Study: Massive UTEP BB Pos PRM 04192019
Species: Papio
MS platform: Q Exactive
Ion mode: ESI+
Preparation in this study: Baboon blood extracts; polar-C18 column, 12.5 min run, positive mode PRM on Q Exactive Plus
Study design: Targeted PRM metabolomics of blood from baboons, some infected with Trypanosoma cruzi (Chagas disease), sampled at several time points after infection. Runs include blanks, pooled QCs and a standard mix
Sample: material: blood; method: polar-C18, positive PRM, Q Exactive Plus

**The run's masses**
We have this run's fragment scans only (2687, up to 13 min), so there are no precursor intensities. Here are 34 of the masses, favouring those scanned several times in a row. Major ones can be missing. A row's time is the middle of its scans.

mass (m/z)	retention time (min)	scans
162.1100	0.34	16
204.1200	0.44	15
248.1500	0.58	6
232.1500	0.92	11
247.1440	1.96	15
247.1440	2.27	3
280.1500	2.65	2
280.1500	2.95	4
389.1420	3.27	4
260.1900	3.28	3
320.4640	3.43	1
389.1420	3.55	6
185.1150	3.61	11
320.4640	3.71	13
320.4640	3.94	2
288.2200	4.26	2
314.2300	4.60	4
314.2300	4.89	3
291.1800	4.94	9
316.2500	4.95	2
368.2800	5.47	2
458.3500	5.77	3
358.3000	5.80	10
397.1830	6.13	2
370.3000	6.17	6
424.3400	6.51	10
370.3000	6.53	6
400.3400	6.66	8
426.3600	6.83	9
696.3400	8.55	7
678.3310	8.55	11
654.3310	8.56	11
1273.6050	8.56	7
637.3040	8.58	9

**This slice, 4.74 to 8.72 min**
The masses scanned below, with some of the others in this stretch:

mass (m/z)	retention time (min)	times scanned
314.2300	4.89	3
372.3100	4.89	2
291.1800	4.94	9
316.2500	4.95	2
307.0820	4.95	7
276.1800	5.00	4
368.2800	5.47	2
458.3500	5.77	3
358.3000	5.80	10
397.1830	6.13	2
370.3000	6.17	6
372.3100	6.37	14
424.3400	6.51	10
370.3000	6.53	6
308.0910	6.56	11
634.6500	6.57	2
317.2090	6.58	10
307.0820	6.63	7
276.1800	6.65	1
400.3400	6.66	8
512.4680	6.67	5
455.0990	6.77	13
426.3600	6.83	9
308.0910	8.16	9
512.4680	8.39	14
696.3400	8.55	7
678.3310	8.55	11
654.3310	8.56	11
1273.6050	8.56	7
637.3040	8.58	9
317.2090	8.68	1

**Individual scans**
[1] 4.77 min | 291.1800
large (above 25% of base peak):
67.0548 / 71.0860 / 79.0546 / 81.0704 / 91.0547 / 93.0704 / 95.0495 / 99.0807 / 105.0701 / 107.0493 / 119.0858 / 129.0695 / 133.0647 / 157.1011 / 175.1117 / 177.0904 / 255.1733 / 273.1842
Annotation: Likely formula C14H26O6 ([M+H]+, ion C14H27O6+). This scan alone may not settle the call.
Assigned peaks: 67.0548 C5H7+ | 71.0860 C5H11+ | 79.0546 C6H7+ | 81.0704 C6H9+ | 91.0547 C7H7+ | 93.0704 C7H9+ | 95.0495 C6H7O+ | 99.0807 C6H11O+ | 105.0701 C8H9+ | 107.0493 C7H7O+ | 119.0858 C9H11+ | 129.0695 C10H9+ | 133.0647 C9H9O+ | 157.1011 C12H13+ | 175.1117 C12H15O+ | 177.0904 C11H13O2+
Chance of each structure for C14H26O6 [M+H]+: 6-[2-(2-butoxyethoxy)ethoxy]-6-oxohexanoic acid, CCCCOCCOCCOC(=O)CCCCC(=O)O 42% | none of these 58%

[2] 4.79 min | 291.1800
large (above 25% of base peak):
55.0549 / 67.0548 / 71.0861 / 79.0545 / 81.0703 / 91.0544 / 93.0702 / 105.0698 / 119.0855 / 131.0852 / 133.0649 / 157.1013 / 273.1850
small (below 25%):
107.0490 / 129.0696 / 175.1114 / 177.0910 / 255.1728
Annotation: Best ion formula, uncertain: C14H27O6+.
Assigned peaks: 55.0549 C4H7+ | 67.0548 C5H7+ | 71.0861 C5H11+ | 79.0545 C6H7+ | 81.0703 C6H9+ | 91.0544 C7H7+ | 93.0702 C7H9+ | 105.0698 C8H9+ | 107.0490 C7H7O+ | 119.0855 C9H11+ | 129.0696 C10H9+ | 131.0852 C10H11+ | 133.0649 C9H9O+ | 157.1013 C12H13+ | 175.1114 C12H15O+ | 177.0910 C11H13O2+

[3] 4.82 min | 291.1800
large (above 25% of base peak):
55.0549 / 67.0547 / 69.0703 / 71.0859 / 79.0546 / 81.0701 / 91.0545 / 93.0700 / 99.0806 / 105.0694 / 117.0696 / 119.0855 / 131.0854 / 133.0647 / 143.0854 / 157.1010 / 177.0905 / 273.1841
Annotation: Likely formula C14H26O6 ([M+H]+, ion C14H27O6+). This scan alone may not settle the call.
Assigned peaks: 55.0549 C4H7+ | 67.0547 C5H7+ | 69.0703 C5H9+ | 71.0859 C5H11+ | 79.0546 C6H7+ | 81.0701 C6H9+ | 91.0545 C7H7+ | 93.0700 C7H9+ | 99.0806 C6H11O+ | 105.0694 C8H9+ | 117.0696 C9H9+ | 119.0855 C9H11+ | 131.0854 C10H11+ | 133.0647 C9H9O+ | 143.0854 C11H11+ | 157.1010 C12H13+ | 177.0905 C11H13O2+
Chance of each structure for C14H26O6 [M+H]+: 6-[2-(2-butoxyethoxy)ethoxy]-6-oxohexanoic acid, CCCCOCCOCCOC(=O)CCCCC(=O)O 42% | none of these 58%

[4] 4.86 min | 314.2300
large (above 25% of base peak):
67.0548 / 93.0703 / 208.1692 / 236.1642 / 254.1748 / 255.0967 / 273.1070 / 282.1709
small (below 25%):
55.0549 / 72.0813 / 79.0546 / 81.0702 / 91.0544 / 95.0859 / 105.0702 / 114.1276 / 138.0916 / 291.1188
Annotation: Best ion formula, uncertain: C17H32NO4+. This scan alone may not settle the call.
Assigned peaks: 55.0549 C4H7+ | 67.0548 C5H7+ | 72.0813 C4H10N+ | 79.0546 C6H7+ | 81.0702 C6H9+ | 91.0544 C7H7+ | 93.0703 C7H9+ | 95.0859 C7H11+ | 105.0702 C8H9+ | 114.1276 C7H16N+ | 138.0916 C8H12NO+ | 208.1692 C13H22NO+ | 236.1642 C14H22NO2+ | 254.1748 C14H24NO3+ loss of C3H8O

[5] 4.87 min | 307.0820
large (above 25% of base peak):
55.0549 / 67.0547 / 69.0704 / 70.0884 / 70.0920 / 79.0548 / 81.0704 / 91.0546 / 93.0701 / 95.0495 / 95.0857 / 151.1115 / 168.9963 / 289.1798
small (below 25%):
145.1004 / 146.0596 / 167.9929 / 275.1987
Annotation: Best ion formula, uncertain: C16H11N4O3+. This spectrum alone may not be enough to confirm it.

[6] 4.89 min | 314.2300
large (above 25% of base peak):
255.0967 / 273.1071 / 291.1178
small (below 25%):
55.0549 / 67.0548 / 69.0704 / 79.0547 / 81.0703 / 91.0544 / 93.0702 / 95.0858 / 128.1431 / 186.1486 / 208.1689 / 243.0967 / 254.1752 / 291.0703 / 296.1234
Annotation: Best ion formula, uncertain: C17H32NO4+. This scan alone may not settle the call. Some main peaks are unassigned, so the spectrum may be mixed.

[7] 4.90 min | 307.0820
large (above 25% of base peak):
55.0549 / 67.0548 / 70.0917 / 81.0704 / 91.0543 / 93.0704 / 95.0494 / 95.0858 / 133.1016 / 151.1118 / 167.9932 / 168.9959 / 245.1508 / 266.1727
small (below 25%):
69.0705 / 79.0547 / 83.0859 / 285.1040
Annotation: Best ion formula, uncertain: C16H11N4O3+. This spectrum alone may not be enough to confirm it.

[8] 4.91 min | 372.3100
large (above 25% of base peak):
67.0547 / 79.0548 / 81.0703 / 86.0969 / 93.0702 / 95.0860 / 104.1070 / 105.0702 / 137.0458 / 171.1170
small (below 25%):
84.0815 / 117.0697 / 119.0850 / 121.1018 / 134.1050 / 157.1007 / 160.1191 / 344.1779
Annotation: The ion is C21H42NO4+. This scan alone may not settle the call.
Assigned peaks: 67.0547 C5H7+ | 79.0548 C6H7+ | 81.0703 C6H9+ | 84.0815 C5H10N+ | 86.0969 C5H12N+ | 93.0702 C7H9+ | 95.0860 C7H11+ | 104.1070 C5H14NO+ | 105.0702 C8H9+ | 117.0697 C9H9+ | 119.0850 C9H11+ | 121.1018 C9H13+ | 157.1007 C12H13+ | 171.1170 C13H15+

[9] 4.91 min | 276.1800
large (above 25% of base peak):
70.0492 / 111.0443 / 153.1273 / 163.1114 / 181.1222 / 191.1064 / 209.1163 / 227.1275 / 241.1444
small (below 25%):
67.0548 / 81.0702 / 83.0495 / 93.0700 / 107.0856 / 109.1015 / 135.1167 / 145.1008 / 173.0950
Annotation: Best ion formula, uncertain: C13H26NO5+. This scan alone may not settle the call.
Assigned peaks: 67.0548 C5H7+ | 81.0702 C6H9+ | 83.0495 C5H7O+ | 93.0700 C7H9+ | 107.0856 C8H11+ | 109.1015 C8H13+ | 111.0443 C6H7O2+ | 135.1167 C10H15+ | 145.1008 C11H13+ | 153.1273 C10H17O+ | 163.1114 C11H15O+ | 173.0950 C12H13O+ | 181.1222 C11H17O2+ | 191.1064 C12H15O2+ | 209.1163 C12H17O3+ | 227.1275 C12H19O4+ | 241.1444 C13H21O4+ loss of H2O + NH3

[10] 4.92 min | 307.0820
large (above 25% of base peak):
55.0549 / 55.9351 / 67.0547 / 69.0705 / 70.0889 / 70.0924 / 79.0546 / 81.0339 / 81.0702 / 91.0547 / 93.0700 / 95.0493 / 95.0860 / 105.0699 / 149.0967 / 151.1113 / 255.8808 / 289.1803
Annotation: Low-mass fragments fit 95.0860 C7H11+, 93.0700 C7H9+, 91.0547 C7H7+, 81.0702 C6H9+, 79.0546 C6H7+, 69.0705 C5H9+, 67.0547 C5H7+, 55.0549 C4H7+.

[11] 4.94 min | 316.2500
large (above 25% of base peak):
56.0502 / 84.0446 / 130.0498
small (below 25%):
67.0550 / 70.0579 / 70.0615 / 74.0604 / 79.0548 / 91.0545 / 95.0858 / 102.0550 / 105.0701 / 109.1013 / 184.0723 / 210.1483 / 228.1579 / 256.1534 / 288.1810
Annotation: Best ion formula, uncertain: C17H34NO4+. This scan alone may not settle the call.
Assigned peaks: 56.0502 C3H6N+ | 67.0550 C5H7+ | 74.0604 C3H8NO+ | 84.0446 C4H6NO+ | 91.0545 C7H7+ | 95.0858 C7H11+ | 102.0550 C4H8NO2+ | 105.0701 C8H9+ | 109.1013 C8H13+ | 130.0498 C5H8NO3+ | 228.1579 C12H22NO3+ loss of C5H12O

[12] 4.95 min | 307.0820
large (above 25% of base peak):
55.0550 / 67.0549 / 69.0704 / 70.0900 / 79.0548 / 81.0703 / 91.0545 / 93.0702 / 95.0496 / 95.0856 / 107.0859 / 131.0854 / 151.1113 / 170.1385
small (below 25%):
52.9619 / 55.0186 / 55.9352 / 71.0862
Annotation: Best ion formula, uncertain: C16H11N4O3+. This spectrum alone may not be enough to confirm it.

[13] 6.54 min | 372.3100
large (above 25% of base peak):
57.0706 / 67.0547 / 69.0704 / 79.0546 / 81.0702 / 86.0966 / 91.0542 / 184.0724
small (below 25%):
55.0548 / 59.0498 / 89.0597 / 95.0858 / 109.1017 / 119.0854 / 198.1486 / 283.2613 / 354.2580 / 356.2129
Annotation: Low-mass fragments fit 109.1017 C8H13+, 95.0858 C7H11+, 89.0597 C4H9O2+, 86.0966 C5H12N+, 81.0702 C6H9+, 79.0546 C6H7+, 69.0704 C5H9+, 67.0547 C5H7+, 59.0498 C3H7O+, 57.0706 C4H9+, 55.0548 C4H7+.

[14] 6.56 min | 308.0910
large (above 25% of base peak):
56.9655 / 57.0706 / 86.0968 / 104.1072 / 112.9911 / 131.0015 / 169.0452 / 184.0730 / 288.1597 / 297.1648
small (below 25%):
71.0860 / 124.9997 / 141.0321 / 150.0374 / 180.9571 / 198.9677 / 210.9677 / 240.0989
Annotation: Low-mass fragments fit 104.1072 C5H14NO+, 86.0968 C5H12N+, 71.0860 C5H11+, 57.0706 C4H9+.

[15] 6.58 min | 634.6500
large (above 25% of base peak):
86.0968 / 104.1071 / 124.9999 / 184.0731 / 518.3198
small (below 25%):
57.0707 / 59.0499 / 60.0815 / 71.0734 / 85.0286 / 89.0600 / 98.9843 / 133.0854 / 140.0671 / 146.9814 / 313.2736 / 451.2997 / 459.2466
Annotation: Low-mass fragments fit 104.1071 C5H14NO+, 89.0600 C4H9O2+, 86.0968 C5H12N+, 85.0286 C4H5O2+, 60.0815 C3H10N+, 59.0499 C3H7O+, 57.0707 C4H9+.

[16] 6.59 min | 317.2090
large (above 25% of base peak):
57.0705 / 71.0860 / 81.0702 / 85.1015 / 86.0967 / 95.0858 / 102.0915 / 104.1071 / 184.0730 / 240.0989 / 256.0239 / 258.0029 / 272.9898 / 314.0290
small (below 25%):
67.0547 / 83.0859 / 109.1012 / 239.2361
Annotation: Low-mass fragments fit 109.1012 C8H13+, 104.1071 C5H14NO+, 95.0858 C7H11+, 86.0967 C5H12N+, 85.1015 C6H13+, 83.0859 C6H11+, 81.0702 C6H9+, 71.0860 C5H11+, 67.0547 C5H7+, 57.0705 C4H9+.

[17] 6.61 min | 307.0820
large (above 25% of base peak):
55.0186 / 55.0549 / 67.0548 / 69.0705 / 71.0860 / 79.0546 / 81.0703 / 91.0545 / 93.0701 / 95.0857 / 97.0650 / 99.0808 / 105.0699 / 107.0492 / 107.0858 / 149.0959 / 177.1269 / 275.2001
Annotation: Low-mass fragments fit 107.0858 C8H11+, 105.0699 C8H9+, 95.0857 C7H11+, 93.0701 C7H9+, 91.0545 C7H7+, 81.0703 C6H9+, 79.0546 C6H7+, 71.0860 C5H11+, 69.0705 C5H9+, 67.0548 C5H7+, 55.0549 C4H7+, 55.0186 C3H3O+.

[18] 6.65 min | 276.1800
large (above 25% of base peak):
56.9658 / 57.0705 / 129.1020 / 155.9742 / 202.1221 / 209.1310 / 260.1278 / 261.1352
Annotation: Best ion formula, uncertain: C13H26NO5+. This scan alone may not settle the call.

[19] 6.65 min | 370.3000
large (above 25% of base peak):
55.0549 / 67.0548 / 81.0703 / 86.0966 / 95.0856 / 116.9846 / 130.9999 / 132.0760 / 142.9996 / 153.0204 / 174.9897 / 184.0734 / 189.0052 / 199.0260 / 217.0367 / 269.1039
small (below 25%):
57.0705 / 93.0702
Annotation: Low-mass fragments fit 95.0856 C7H11+, 93.0702 C7H9+, 86.0966 C5H12N+, 81.0703 C6H9+, 67.0548 C5H7+, 57.0705 C4H9+, 55.0549 C4H7+.

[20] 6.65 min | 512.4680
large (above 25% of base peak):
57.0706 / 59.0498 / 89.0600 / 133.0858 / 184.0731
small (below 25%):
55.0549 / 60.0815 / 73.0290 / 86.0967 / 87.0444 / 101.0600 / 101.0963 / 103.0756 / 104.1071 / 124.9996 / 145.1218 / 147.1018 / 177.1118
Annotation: Low-mass fragments fit 104.1071 C5H14NO+, 89.0600 C4H9O2+, 87.0444 C4H7O2+, 86.0967 C5H12N+, 73.0290 C3H5O2+, 60.0815 C3H10N+, 59.0498 C3H7O+, 57.0706 C4H9+, 55.0549 C4H7+.

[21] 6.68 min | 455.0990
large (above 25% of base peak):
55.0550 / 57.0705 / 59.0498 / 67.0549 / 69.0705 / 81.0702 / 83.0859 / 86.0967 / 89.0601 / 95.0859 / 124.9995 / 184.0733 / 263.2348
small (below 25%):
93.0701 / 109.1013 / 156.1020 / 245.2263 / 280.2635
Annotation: Low-mass fragments fit 109.1013 C8H13+, 95.0859 C7H11+, 93.0701 C7H9+, 89.0601 C4H9O2+, 86.0967 C5H12N+, 83.0859 C6H11+, 81.0702 C6H9+, 69.0705 C5H9+, 67.0549 C5H7+, 59.0498 C3H7O+, 57.0705 C4H9+, 55.0550 C4H7+.

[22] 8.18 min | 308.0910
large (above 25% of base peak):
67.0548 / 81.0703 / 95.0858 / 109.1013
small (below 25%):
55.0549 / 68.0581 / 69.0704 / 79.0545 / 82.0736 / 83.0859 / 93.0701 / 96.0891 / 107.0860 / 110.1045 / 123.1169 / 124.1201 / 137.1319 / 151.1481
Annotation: Precursor ion composition C18H14NO4+; no structure assigned.
Assigned peaks: 55.0549 C4H7+ | 67.0548 C5H7+ | 79.0545 C6H7+

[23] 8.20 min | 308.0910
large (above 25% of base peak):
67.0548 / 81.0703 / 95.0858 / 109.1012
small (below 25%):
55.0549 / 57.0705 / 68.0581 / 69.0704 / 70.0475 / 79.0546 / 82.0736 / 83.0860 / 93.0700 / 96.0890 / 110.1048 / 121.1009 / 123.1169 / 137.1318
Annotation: Precursor ion composition C18H14NO4+; no structure assigned.
Assigned peaks: 55.0549 C4H7+ | 67.0548 C5H7+ | 79.0546 C6H7+

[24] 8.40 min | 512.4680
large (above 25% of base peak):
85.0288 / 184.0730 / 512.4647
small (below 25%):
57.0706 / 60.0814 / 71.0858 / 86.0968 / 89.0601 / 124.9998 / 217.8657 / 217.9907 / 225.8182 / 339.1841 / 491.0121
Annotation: The ion is C31H62NO4+. Class: Fatty Acyls.
Assigned peaks: 57.0706 C4H9+ | 60.0814 C3H10N+ | 85.0288 C4H5O2+ | 86.0968 C5H12N+ | 512.4647 C31H62NO4+ precursor

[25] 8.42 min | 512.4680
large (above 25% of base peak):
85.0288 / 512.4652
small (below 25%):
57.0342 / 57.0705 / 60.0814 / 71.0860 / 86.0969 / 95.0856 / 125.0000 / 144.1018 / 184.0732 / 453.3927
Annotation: CAR 24:0, C31H61NO4, [M+H]+; acylcarnitine by its class-specific fragments. Branching and the place of the chain on the backbone are not determined.
Assigned peaks: 60.0814 C3H10N+ | 85.0288 C4H5O2+ | 512.4652 C31H62NO4+ precursor

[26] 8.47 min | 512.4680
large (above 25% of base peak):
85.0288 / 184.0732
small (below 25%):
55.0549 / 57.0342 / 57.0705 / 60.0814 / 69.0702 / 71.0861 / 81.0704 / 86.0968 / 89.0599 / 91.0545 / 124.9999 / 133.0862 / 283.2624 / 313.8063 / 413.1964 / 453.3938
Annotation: [M+H]+ of CAR 24:0, C31H61NO4 (rule-based lipid annotation).
Assigned peaks: 57.0705 C4H9+ | 60.0814 C3H10N+ | 85.0288 C4H5O2+ | 86.0968 C5H12N+

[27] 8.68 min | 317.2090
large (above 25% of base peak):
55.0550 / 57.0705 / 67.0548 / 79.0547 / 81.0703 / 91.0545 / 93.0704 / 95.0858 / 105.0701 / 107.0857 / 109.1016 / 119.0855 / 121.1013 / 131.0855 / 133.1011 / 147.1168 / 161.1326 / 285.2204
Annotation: Likely formula C20H28O3 ([M+H]+, ion C20H29O3+).
Assigned peaks: 55.0550 C4H7+ | 57.0705 C4H9+ | 67.0548 C5H7+ | 79.0547 C6H7+ | 81.0703 C6H9+ | 91.0545 C7H7+ | 93.0704 C7H9+ | 95.0858 C7H11+ | 105.0701 C8H9+ | 107.0857 C8H11+ | 109.1016 C8H13+ | 119.0855 C9H11+ | 121.1013 C9H13+ | 131.0855 C10H11+ | 133.1011 C10H13+ | 147.1168 C11H15+ | 161.1326 C12H17+

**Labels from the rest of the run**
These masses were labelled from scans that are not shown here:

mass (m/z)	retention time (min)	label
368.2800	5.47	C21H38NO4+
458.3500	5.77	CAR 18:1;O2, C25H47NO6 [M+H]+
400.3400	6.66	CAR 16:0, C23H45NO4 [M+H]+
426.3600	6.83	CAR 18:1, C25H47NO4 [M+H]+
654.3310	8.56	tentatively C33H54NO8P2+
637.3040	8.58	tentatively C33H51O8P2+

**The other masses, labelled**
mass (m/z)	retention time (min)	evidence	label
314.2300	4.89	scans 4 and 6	tentatively C17H32NO4+
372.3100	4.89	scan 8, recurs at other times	probably C21H42NO4+ (perhaps background, or a peak's tail)
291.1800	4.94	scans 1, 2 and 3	probably C14H26O6 [M+H]+
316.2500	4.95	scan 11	tentatively C17H34NO4+
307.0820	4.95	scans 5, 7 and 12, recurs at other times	tentatively C16H11N4O3+ (perhaps background, or a peak's tail)
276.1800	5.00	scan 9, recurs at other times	tentatively C13H26NO5+ (perhaps background, or a peak's tail)
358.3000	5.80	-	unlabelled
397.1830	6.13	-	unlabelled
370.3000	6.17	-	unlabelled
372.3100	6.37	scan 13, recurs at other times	unlabelled (perhaps background, or a peak's tail)
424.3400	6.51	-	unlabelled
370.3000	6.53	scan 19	unlabelled
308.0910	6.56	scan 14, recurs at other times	unlabelled (perhaps background, or a peak's tail)
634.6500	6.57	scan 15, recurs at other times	unlabelled (perhaps background, or a peak's tail)
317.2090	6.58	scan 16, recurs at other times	unlabelled (perhaps background, or a peak's tail)
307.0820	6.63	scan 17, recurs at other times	unlabelled (perhaps background, or a peak's tail)
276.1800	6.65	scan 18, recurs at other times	tentatively C13H26NO5+ (perhaps background, or a peak's tail)
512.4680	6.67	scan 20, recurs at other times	unlabelled (perhaps background, or a peak's tail)
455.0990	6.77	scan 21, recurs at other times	unlabelled (perhaps background, or a peak's tail)
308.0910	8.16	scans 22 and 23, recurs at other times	C18H14NO4+ (perhaps background, or a peak's tail)
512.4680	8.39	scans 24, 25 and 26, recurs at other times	CAR 24:0, C31H61NO4 [M+H]+ (perhaps background, or a peak's tail)
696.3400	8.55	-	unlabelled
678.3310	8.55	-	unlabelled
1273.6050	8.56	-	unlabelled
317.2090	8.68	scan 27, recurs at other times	probably C20H28O3 [M+H]+ (perhaps background, or a peak's tail)